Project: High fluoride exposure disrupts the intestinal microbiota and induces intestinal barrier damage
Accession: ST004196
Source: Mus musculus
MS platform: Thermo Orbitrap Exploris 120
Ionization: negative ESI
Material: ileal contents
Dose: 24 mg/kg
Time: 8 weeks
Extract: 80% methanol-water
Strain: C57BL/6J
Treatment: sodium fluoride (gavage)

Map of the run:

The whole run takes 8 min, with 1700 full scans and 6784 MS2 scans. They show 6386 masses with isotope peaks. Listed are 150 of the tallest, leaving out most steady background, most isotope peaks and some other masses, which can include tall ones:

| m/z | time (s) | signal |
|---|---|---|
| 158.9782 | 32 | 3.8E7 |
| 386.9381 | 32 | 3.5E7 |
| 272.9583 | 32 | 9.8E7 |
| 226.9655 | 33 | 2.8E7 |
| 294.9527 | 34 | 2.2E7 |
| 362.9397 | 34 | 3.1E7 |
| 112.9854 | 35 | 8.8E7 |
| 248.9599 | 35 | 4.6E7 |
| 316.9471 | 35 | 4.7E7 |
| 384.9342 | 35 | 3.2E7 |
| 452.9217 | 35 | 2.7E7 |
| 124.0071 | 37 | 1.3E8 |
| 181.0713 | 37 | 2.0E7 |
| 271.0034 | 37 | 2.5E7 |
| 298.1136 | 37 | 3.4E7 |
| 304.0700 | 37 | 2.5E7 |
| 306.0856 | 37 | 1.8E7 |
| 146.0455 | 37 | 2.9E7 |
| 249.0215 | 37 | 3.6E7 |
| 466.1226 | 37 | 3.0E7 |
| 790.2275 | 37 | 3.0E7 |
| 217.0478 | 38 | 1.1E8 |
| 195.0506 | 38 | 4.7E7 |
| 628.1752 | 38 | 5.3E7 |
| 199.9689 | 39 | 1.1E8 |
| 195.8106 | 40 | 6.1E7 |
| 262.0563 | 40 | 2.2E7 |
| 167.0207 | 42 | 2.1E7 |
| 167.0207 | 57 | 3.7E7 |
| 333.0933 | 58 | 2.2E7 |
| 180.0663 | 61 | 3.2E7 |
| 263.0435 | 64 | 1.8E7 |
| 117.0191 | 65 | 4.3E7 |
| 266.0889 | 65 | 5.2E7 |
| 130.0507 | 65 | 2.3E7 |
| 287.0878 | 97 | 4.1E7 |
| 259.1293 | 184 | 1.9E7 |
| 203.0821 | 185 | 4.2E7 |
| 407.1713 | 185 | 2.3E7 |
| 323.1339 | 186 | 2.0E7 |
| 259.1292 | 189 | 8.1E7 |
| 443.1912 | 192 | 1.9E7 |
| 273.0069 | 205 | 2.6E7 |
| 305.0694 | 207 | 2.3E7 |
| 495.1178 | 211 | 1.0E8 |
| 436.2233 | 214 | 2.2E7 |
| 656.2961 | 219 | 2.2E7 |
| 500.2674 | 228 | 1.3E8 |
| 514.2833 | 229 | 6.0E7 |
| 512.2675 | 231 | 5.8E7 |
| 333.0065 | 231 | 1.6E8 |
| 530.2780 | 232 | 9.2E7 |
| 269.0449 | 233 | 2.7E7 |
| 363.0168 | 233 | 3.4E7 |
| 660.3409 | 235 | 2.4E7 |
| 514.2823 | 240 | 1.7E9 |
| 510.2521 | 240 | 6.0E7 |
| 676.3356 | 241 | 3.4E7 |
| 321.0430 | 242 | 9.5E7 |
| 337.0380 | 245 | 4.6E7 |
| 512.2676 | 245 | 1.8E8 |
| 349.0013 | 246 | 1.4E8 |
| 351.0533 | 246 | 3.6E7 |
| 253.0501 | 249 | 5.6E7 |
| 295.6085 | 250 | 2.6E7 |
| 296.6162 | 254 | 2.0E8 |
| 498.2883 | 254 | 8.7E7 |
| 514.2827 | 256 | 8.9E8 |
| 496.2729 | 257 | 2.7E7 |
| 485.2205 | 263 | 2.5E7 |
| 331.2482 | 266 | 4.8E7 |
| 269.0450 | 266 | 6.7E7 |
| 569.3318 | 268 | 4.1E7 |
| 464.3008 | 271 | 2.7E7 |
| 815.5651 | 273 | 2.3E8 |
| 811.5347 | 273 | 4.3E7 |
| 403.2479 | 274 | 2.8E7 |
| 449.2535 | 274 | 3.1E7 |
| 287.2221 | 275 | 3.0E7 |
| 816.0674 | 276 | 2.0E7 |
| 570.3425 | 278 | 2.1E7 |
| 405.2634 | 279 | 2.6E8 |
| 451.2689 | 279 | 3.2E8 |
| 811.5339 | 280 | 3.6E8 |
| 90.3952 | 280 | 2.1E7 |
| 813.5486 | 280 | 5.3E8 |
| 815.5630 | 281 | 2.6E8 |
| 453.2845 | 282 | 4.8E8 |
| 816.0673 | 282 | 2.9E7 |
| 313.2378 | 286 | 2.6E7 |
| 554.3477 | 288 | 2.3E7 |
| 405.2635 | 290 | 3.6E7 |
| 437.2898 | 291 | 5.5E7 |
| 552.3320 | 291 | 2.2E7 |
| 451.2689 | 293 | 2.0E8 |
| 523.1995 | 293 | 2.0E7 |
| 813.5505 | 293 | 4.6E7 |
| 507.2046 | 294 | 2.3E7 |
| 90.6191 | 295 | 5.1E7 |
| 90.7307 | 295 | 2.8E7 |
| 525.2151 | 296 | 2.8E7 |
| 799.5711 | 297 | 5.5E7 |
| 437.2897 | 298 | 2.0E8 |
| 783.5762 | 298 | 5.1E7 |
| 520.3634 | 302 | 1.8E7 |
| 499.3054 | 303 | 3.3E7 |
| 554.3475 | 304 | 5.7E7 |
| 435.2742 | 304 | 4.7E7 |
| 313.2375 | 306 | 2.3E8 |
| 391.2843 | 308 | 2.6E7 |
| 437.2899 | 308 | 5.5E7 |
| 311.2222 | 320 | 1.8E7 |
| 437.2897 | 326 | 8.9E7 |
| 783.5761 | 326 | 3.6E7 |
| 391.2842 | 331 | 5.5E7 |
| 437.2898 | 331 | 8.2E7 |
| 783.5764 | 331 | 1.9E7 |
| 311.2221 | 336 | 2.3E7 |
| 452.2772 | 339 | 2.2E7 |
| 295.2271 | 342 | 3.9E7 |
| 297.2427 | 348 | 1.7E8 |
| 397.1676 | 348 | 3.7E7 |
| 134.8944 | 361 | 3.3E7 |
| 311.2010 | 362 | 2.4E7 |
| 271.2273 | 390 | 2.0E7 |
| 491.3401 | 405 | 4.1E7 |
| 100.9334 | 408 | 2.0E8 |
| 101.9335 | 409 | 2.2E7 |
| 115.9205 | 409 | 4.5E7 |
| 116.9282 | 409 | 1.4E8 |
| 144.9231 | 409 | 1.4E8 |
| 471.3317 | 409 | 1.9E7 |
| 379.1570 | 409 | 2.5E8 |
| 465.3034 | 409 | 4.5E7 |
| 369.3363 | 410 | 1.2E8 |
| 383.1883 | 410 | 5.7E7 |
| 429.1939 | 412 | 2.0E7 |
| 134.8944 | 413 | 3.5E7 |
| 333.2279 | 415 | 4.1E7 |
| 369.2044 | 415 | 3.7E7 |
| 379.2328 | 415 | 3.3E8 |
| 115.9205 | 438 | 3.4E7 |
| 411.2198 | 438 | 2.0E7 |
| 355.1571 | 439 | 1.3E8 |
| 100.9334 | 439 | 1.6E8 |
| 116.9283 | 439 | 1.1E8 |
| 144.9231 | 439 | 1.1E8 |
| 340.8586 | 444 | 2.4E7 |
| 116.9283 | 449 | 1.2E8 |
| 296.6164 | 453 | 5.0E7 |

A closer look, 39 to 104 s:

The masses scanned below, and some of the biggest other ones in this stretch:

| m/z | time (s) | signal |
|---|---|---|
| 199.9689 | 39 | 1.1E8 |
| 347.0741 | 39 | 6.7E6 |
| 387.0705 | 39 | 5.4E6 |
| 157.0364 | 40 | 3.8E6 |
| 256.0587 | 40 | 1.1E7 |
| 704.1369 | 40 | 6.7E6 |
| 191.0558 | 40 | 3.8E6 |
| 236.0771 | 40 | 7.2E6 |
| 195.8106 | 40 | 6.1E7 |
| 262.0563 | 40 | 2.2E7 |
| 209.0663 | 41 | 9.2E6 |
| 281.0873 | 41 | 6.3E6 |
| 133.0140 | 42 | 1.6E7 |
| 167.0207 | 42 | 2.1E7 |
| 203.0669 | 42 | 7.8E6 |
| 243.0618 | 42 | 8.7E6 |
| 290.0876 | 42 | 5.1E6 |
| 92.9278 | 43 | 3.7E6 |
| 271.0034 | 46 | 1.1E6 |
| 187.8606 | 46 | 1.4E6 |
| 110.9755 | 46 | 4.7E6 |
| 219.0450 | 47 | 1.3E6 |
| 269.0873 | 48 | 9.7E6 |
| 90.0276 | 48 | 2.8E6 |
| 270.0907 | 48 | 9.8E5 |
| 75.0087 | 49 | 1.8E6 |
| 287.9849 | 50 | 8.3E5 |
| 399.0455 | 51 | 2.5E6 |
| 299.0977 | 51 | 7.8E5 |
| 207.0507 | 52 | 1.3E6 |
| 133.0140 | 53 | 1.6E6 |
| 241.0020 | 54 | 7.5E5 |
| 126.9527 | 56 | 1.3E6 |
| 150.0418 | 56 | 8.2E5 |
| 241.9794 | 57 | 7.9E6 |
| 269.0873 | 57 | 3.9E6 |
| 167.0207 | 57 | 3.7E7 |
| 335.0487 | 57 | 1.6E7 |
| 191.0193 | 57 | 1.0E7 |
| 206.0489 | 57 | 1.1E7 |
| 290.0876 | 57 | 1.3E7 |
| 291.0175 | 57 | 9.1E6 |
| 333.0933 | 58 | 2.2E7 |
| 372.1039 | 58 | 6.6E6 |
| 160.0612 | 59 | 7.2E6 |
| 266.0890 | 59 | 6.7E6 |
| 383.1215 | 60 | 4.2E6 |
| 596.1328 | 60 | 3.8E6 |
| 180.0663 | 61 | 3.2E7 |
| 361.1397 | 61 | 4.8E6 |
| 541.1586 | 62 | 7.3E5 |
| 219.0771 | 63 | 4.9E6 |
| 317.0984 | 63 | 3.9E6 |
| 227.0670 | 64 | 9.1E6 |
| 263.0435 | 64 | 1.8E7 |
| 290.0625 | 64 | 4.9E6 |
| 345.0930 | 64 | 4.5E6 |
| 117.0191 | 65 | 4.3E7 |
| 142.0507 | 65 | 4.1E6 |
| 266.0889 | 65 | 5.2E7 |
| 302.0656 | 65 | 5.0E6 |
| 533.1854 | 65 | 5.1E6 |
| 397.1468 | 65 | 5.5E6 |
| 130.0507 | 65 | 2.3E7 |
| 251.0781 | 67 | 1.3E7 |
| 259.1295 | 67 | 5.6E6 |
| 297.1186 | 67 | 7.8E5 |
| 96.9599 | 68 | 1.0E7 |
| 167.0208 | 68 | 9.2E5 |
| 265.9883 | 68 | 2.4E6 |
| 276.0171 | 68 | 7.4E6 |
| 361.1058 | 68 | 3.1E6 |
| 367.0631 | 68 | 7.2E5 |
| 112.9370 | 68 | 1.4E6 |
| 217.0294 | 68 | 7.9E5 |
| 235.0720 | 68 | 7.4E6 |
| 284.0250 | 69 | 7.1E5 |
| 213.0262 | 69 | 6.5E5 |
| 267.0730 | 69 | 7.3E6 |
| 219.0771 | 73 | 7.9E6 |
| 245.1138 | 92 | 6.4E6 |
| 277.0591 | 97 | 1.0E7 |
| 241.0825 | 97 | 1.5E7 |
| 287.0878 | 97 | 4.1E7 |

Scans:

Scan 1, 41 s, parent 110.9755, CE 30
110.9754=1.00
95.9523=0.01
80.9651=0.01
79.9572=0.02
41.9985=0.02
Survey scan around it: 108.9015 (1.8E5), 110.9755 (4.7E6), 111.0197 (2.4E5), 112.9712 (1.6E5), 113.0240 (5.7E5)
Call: The ion is CH3O4S-. (p = 0.98). Class: Organic sulfuric acids and derivatives.
Annotated peaks:
  110.9754 CH3O4S- (precursor)
  80.9651 HO3S- loss of CH2O

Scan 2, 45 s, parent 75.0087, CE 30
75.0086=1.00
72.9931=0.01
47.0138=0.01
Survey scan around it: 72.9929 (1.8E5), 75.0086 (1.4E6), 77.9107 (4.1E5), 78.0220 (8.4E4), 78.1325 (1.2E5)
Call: Best ion formula, uncertain: C2H3O3-. Possibly formed in the source.

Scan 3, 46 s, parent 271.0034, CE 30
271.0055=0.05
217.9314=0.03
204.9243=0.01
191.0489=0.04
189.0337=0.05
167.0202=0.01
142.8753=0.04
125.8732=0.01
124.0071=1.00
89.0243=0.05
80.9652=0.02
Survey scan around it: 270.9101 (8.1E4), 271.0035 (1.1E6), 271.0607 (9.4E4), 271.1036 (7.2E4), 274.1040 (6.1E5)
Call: Best ion formula, uncertain: C4H12N2NaO6S2-. This ion alone may not settle the call. (p = 0.86).
Annotated peaks:
  271.0055 C4H12N2NaO6S2- (precursor)
  124.0071 C2H6NO3S-
  89.0243 C3H5O3-

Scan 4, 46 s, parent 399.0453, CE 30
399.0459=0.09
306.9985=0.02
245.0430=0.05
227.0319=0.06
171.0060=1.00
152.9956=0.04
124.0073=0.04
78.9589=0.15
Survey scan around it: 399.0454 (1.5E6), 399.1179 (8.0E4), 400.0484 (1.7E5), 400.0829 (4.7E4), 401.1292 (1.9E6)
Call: Tentatively bis(glycerophospho)glycerol, O=P(O)(OCC(O)CO)OCC(O)COP(=O)(O)OCC(O)CO (C9H22O13P2, [M-H]-). (p = 0.64).
Candidates for C9H22O13P2 [M-H]-, with the chance of each:
  64% bis(glycerophospho)glycerol, O=P(O)(OCC(O)CO)OCC(O)COP(=O)(O)OCC(O)CO
  3% O=P(O)(OCC(O)CO)OP(=O)(OCC(O)CO)OCC(O)CO
  33% something else
Annotated peaks:
  399.0459 C9H21O13P2- (precursor)
  245.0430 C6H14O8P-
  227.0319 C6H12O7P-
  171.0060 C3H8O6P-
  152.9956 C3H6O5P-
  78.9589 O3P-

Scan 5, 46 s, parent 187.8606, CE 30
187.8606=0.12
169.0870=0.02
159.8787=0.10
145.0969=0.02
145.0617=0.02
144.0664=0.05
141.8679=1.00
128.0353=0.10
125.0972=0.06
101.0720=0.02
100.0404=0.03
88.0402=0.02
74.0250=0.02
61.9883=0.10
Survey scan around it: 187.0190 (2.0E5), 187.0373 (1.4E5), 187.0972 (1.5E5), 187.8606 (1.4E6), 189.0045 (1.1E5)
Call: Likely inorganic or metal-containing ion. (p = 0.80)

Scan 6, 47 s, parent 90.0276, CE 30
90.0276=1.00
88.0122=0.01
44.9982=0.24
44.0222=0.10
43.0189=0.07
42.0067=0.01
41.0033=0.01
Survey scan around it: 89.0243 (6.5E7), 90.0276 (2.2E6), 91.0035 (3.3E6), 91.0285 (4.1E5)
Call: The ion is C3H5O3-. What was isolated is the M+1 isotope of that ion. (p = 0.98)

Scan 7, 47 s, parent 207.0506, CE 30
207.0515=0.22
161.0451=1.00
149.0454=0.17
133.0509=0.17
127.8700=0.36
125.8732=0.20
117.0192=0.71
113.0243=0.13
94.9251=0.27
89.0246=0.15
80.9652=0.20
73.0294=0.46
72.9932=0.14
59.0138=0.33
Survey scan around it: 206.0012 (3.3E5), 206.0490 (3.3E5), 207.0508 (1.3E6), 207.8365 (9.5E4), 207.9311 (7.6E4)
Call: The ion is C7H11O7-. (p = 1.00).
Annotated peaks:
  207.0515 C7H11O7- (precursor)
  161.0451 C6H9O5- loss of CH2O2
  149.0454 C5H9O5- loss of C2H2O2
  133.0509 C5H9O4- loss of C2H2O3
  117.0192 C4H5O4- loss of C3H6O3
  113.0243 C5H5O3- loss of C2H6O4
  89.0246 C3H5O3-
  73.0294 C3H5O2-
  72.9932 C2HO3-
  59.0138 C2H3O2-

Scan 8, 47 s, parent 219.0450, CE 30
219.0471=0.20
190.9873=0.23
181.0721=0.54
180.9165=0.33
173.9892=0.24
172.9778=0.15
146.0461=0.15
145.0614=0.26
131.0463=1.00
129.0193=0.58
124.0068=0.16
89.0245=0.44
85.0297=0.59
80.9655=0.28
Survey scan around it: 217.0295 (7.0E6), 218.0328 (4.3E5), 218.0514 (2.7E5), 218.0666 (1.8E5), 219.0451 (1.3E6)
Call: Unassigned.

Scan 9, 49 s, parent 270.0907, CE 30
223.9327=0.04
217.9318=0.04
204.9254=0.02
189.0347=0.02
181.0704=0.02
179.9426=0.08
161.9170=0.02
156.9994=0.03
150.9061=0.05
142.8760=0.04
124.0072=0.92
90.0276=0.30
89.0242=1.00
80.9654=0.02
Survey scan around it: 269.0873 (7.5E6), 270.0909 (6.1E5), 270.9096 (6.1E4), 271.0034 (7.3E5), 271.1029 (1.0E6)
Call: Best ion formula, uncertain: C9H17O9-. What was isolated is the M+1 isotope of that ion.

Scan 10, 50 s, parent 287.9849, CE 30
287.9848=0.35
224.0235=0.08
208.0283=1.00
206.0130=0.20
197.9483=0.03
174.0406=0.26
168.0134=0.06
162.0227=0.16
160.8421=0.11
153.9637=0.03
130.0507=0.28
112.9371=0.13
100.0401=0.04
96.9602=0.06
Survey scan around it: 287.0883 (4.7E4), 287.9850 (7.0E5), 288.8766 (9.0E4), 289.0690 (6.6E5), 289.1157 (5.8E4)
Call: Best ion formula, uncertain: C6H10NO8S2-. (p = 0.82).
Annotated peaks:
  287.9848 C6H10NO8S2- (precursor)
  224.0235 C6H10NO6S- loss of O2S
  208.0283 C6H10NO5S- loss of SO3
  206.0130 C6H8NO5S- loss of H2O3S
  174.0406 C6H8NO5-
  162.0227 C5H8NO3S-
  130.0507 C5H8NO3-
  112.9371 HO3S2-
  100.0401 C4H6NO2-
  96.9602 HO4S-

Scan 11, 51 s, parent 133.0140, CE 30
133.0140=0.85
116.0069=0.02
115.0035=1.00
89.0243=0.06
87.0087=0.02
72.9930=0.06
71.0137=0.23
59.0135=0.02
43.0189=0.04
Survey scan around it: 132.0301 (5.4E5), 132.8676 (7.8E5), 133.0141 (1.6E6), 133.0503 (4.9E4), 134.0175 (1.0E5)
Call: [M-H]-, C4H6O5, O=C(O)CC(O)C(=O)O, Malic acid [level 2].
Annotated peaks:
  133.0140 C4H5O5- (precursor)
  115.0035 C4H3O4- loss of H2O
  89.0243 C3H5O3- loss of CO2
  87.0087 C3H3O3- loss of CH2O2
  72.9930 C2HO3- loss of C2H4O2
  71.0137 C3H3O2- loss of CH2O3
  59.0135 C2H3O2- acetate or sugar cross-ring ion
  43.0189 C2H3O- loss of C2H2O4

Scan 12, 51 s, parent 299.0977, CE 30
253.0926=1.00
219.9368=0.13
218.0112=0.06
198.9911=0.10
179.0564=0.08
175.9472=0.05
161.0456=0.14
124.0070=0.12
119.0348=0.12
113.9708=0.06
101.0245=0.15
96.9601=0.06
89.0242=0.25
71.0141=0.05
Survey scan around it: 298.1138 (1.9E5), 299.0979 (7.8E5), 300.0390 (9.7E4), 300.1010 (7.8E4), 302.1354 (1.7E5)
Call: The ion is C10H19O10-. (p = 1.00).
Annotated peaks:
  253.0926 C9H17O8- loss of CH2O2
  179.0564 C6H11O6-
  161.0456 C6H9O5-
  119.0348 C4H7O4-
  101.0245 C4H5O3-
  89.0242 C3H5O3-
  71.0141 C3H3O2-

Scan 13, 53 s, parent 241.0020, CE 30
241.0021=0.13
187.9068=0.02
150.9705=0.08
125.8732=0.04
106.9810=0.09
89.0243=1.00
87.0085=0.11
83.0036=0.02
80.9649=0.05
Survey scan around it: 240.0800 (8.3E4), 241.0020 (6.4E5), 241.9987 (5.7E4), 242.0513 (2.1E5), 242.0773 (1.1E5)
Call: The ion is best explained as C6H9O8S-.
Annotated peaks:
  241.0021 C6H9O8S- (precursor)
  150.9705 C3H3O5S- loss of C3H6O3
  106.9810 C2H3O3S-
  89.0243 C3H5O3-
  87.0085 C3H3O3-
  80.9649 HO3S-

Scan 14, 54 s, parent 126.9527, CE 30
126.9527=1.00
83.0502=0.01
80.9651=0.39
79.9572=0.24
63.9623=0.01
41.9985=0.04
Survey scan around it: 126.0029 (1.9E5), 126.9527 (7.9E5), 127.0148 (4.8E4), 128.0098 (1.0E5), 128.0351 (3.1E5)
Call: Ion CH3O3S2-, likely [M-H]- of CH4O3S2; structure open. (p = 0.99).
Candidates for CH4O3S2 [M-H]-, with the chance of each:
  38% sulfanylmethanesulfonic acid, O=S(=O)(O)CS
  37% sulfosulfanylmethane, CSS(=O)(=O)O
  25% something else
Annotated peaks:
  126.9527 CH3O3S2- (precursor)
  80.9651 HO3S- loss of CH2S

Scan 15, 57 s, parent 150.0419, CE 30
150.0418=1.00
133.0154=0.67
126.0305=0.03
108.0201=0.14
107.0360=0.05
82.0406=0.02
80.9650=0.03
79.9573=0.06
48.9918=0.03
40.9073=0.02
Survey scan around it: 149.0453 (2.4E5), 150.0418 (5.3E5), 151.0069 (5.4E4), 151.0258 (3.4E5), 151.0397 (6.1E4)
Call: The ion is C5H4N5O-. (p = 1.00).
Annotated peaks:
  150.0418 C5H4N5O- (precursor)
  108.0201 C4H2N3O- loss of CH2N2
  107.0360 C4H3N4- loss of HNCO

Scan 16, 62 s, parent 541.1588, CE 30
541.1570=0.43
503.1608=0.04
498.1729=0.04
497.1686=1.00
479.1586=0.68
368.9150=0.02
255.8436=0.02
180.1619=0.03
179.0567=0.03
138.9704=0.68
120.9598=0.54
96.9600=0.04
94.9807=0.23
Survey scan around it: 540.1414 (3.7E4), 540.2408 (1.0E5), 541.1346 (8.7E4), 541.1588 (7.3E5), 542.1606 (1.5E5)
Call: Mass differences fit CO2 to 497.1686. Formula candidates: C21H33O14S-, score 0.36.

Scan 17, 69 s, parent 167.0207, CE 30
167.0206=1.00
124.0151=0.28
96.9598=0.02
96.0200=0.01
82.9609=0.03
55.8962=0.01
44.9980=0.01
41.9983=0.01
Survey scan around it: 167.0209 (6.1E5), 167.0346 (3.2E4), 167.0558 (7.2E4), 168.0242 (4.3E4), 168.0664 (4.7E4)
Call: Uric acid, O=c1[nH]c(=O)c2[nH]c(O)nc2[nH]1; C5H4N4O3, [M-H]-. No standard was run. (p = 0.92). Class: Imidazopyrimidines.
Candidates for C5H4N4O3 [M-H]-, with the chance of each:
  92% Uric acid, O=c1[nH]c(=O)c2[nH]c(O)nc2[nH]1
  8% something else
Annotated peaks:
  167.0206 C5H3N4O3- (precursor)
  124.0151 C4H2N3O2- loss of HNCO
  96.0200 C3H2N3O- loss of C2HNO2
  41.9983 CNO- cyanate

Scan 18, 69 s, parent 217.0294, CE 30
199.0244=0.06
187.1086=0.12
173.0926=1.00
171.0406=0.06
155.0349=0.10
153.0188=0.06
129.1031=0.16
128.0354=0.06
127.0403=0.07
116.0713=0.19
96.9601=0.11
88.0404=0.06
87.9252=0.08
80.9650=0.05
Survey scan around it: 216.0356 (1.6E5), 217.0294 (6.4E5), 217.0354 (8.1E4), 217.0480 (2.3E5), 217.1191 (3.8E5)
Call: Unknown. The spectrum may be mixed.

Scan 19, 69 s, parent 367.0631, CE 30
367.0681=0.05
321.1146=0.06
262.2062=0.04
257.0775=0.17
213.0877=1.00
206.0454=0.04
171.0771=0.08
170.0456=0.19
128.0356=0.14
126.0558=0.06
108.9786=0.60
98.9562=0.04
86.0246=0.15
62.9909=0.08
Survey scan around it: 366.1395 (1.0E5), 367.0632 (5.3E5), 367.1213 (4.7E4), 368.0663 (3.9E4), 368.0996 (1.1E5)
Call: Formula candidates: C12H19N2O7S2-, score 0.75. If right, neutral C12H20N2O7S2, [M-H]-. Assuming C12H19N2O7S2-: fragment formulas: 213.0877 C9H13N2O4-, 206.0454 C10H8NO4-, 171.0771 C7H11N2O3-, 170.0456 C7H8NO4-, 128.0356 C5H6NO3-, 126.0558 C6H8NO2-, 86.0246 C3H4NO2-, 62.9909 CH3OS-.

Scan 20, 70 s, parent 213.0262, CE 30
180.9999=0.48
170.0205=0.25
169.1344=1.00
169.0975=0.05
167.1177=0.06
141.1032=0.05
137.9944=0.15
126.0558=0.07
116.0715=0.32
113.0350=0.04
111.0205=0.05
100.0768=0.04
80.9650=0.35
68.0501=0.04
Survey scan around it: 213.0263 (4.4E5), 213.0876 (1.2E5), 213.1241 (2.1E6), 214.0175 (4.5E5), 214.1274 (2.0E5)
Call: Appears at about the same time as scan 17, and the two masses fit one molecule, C5H4N4O3, as [M-H]- there and [M+HCOO]- here. The ion is then C6H5N4O5-.

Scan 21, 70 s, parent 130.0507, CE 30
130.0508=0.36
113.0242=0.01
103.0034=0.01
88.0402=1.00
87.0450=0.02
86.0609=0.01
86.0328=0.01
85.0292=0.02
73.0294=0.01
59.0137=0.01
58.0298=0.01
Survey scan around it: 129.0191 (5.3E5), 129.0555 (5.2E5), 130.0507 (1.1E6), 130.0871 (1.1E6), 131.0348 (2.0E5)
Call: [M-H]- of C5H9NO3, probably N-acetylalanine, CC(=O)NC(C)C(=O)O. (p = 0.77) Class: Carboxylic acids and derivatives. The spectrum may be mixed.
Candidates for C5H9NO3 [M-H]-, with the chance of each:
  77% N-acetylalanine, CC(=O)NC(C)C(=O)O
  3% N-Acetyl-beta-alanine, CC(=O)NCCC(=O)O
  20% something else
Annotated peaks:
  130.0508 C5H8NO3- (precursor)
  88.0402 C3H6NO2- loss of C2H2O

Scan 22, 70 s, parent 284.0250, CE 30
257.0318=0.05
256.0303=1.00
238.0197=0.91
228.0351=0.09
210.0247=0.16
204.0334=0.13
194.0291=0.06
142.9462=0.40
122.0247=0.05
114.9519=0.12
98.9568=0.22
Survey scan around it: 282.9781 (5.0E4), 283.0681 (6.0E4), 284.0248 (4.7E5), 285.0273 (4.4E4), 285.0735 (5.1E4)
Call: Mass differences fit CO to 256.0303, CH2O2 to 238.0197, C2H2O3 to 210.0247.

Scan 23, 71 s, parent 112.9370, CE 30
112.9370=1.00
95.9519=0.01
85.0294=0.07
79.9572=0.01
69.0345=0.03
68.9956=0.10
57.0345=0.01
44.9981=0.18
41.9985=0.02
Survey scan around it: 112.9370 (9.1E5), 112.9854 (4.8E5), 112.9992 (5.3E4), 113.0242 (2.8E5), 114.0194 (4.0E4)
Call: Unknown.

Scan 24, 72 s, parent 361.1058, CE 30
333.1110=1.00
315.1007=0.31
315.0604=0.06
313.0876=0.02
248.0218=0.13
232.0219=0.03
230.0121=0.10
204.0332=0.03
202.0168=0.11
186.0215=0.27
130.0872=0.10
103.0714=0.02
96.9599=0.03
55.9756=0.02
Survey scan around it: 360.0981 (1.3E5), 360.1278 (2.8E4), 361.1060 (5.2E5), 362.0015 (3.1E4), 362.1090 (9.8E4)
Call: Mass differences fit CO to 333.1110, CH2O2 to 315.1007.

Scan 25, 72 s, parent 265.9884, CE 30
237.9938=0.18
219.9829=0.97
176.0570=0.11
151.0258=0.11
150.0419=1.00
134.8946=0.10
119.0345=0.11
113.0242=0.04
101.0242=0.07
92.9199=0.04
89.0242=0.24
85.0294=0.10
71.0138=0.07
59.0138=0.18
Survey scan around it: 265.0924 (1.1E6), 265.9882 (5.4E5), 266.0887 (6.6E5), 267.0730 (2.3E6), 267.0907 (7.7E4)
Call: Mass differences fit CH2O2 to 219.9829. The spectrum may be mixed.

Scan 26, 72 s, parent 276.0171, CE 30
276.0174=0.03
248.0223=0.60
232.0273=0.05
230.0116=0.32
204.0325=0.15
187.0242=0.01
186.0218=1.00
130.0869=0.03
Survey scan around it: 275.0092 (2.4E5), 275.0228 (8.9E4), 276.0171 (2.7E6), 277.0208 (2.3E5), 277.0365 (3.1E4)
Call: Best ion formula, uncertain: C9H10NO7S-. (p = 0.67).
Annotated peaks:
  276.0174 C9H10NO7S- (precursor)
  248.0223 C8H10NO6S- loss of CO
  232.0273 C8H10NO5S- loss of CO2
  230.0116 C8H8NO5S- loss of CH2O2
  204.0325 C7H10NO4S- loss of C2O3
  186.0218 C7H8NO3S- loss of C2H2O4

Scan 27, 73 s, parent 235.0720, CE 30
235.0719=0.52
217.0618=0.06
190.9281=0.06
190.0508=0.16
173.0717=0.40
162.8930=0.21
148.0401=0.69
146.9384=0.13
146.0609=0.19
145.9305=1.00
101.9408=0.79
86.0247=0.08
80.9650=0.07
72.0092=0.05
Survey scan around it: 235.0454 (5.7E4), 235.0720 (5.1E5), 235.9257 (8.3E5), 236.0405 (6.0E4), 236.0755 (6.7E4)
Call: The ion is C11H11N2O4-. Much of the strong signal is not assigned to this ion.

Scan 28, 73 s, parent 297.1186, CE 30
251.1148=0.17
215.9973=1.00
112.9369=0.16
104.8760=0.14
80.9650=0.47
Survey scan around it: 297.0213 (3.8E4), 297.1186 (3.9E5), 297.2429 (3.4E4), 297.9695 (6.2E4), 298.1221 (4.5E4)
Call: The ion is C11H21O9-. A better scan would help confirm this. Much of the strong signal is not assigned to this ion.

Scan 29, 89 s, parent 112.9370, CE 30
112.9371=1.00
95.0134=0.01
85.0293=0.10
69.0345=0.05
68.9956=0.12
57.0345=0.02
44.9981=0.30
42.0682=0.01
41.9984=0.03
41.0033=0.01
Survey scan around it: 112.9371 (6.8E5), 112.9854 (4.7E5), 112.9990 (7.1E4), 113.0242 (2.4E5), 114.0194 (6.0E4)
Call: Unassigned. The spectrum may be mixed.

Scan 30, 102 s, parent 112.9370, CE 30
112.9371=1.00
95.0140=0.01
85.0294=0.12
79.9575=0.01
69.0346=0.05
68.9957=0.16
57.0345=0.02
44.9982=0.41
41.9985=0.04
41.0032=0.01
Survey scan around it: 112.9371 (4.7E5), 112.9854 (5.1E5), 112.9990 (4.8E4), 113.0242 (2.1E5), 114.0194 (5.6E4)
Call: Unassigned. The spectrum may be mixed.

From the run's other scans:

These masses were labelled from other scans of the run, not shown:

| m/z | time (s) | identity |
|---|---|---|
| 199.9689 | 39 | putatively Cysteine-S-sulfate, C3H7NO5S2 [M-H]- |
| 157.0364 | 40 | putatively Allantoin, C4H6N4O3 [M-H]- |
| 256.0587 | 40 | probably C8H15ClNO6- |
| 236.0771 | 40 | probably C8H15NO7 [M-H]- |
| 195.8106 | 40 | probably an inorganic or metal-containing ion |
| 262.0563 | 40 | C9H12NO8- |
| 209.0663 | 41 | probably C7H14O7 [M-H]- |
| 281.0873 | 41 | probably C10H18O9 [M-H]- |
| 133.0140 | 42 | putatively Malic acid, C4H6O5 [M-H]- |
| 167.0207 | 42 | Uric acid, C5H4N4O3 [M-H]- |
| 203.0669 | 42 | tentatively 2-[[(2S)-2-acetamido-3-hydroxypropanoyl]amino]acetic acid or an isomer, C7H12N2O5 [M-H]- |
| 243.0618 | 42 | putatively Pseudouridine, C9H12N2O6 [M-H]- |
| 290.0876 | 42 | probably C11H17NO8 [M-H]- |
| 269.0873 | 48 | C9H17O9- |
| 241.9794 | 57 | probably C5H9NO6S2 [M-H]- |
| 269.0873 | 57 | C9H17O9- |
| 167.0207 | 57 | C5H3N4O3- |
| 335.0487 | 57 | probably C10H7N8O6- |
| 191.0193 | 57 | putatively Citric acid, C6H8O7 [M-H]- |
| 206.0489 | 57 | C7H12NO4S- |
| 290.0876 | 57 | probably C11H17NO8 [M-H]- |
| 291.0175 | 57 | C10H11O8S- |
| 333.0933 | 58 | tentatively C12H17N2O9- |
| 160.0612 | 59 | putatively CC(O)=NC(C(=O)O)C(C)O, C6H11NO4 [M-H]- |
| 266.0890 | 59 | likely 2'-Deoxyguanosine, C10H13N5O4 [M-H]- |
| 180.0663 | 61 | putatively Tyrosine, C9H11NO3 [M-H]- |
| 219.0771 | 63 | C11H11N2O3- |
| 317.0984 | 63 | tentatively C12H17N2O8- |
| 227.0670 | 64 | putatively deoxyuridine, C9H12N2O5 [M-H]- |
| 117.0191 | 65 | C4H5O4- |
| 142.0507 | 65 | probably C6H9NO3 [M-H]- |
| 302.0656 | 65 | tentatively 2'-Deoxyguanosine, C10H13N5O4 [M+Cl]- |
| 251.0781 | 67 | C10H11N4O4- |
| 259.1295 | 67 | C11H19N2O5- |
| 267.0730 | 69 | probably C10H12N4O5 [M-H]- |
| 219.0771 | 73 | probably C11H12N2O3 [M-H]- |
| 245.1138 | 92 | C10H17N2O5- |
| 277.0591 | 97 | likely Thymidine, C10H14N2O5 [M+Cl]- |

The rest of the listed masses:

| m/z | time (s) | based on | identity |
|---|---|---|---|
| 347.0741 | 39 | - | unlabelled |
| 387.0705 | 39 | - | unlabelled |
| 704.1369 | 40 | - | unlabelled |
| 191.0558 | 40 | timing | probably [M-H-H2O]- of the molecule that gives 209.0663 (C7H14O7) |
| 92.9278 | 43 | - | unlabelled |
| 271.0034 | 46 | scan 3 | tentatively C4H12N2NaO6S2- |
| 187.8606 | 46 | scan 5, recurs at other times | probably an inorganic or metal-containing ion (perhaps background, or a peak's tail) |
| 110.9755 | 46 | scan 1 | CH3O4S- |
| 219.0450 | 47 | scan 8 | unlabelled |
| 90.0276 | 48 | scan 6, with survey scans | probably an isotope peak of 89.0243 |
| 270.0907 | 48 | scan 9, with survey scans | probably an isotope peak of 269.0873 |
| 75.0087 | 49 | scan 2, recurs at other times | tentatively C2H3O3- (perhaps background, or a peak's tail) |
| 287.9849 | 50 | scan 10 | tentatively C6H10NO8S2- |
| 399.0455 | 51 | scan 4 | tentatively bis(glycerophospho)glycerol, C9H22O13P2 [M-H]- |
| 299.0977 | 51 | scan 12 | C10H19O10- |
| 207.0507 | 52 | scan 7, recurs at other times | C7H11O7- (perhaps background, or a peak's tail) |
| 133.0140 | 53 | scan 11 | putatively Malic acid, C4H6O5 [M-H]- |
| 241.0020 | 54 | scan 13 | C6H9O8S- |
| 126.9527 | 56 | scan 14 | probably CH4O3S2 [M-H]- |
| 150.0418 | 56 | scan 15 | C5H4N5O- |
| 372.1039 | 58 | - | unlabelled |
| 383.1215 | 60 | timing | probably [2M+Na-2H]- of the molecule that gives 180.0663 (putatively Tyrosine) |
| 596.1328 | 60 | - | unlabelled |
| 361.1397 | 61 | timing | probably [2M-H]- of the molecule that gives 180.0663 (putatively Tyrosine) |
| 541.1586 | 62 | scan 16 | unlabelled |
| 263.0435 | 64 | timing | probably [M+Cl]- of the molecule that gives 227.0670 (putatively deoxyuridine) |
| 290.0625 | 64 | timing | probably [M+NO3]- of the molecule that gives 227.0670 (putatively deoxyuridine) |
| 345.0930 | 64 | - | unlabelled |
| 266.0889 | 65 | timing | probably [M-H]- of the molecule that gives 302.0656 (tentatively 2'-Deoxyguanosine) |
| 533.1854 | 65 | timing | probably [2M-H]- of the molecule that gives 302.0656 (tentatively 2'-Deoxyguanosine) |
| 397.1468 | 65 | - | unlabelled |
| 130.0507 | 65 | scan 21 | likely N-acetylalanine, C5H9NO3 [M-H]- (the spectrum may be mixed) |
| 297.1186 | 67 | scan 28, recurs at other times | probably C11H21O9- (the spectrum may be mixed) (perhaps background, or a peak's tail) |
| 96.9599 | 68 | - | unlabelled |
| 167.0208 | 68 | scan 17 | Uric acid, C5H4N4O3 [M-H]- |
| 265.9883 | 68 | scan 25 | unlabelled |
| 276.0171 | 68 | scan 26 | tentatively C9H10NO7S- |
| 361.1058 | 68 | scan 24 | unlabelled |
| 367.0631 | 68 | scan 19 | unlabelled |
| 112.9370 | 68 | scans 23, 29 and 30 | unlabelled |
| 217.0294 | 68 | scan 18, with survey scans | probably an isotope peak of 215.0325 |
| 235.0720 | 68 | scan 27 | probably C11H11N2O4- (the spectrum may be mixed) |
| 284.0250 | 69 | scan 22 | unlabelled |
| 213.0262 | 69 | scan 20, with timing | probably [M+HCOO]- of the molecule that gives 167.0208 (Uric acid) |
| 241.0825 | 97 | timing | probably [M-H]- of the molecule that gives 277.0591 (likely Thymidine) |
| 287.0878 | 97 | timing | probably [M+HCOO]- of the molecule that gives 277.0591 (likely Thymidine) |

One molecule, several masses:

- At 41 s, 2 masses probably come from one molecule, C7H14O7: 209.0663 [M-H]- and 191.0558 [M-H-H2O]-.
- At 61 s, 3 masses probably come from one molecule, putatively Tyrosine (C9H11NO3): 180.0663 [M-H]-, 361.1397 [2M-H]- and 383.1215 [2M+Na-2H]-.
- At 64 s, 3 masses probably come from one molecule, putatively deoxyuridine (C9H12N2O5): 227.0670 [M-H]-, 263.0435 [M+Cl]- and 290.0625 [M+NO3]-.
- At 65 s, 3 masses probably come from one molecule, tentatively 2'-Deoxyguanosine (C10H13N5O4): 302.0656 [M+Cl]-, 266.0889 [M-H]- and 533.1854 [2M-H]-.
- At 68 s, 2 masses probably come from one molecule, Uric acid (C5H4N4O3): 167.0208 [M-H]- and 213.0262 [M+HCOO]-.
- At 97 s, 3 masses probably come from one molecule, likely Thymidine (C10H14N2O5): 277.0591 [M+Cl]-, 241.0825 [M-H]- and 287.0878 [M+HCOO]-.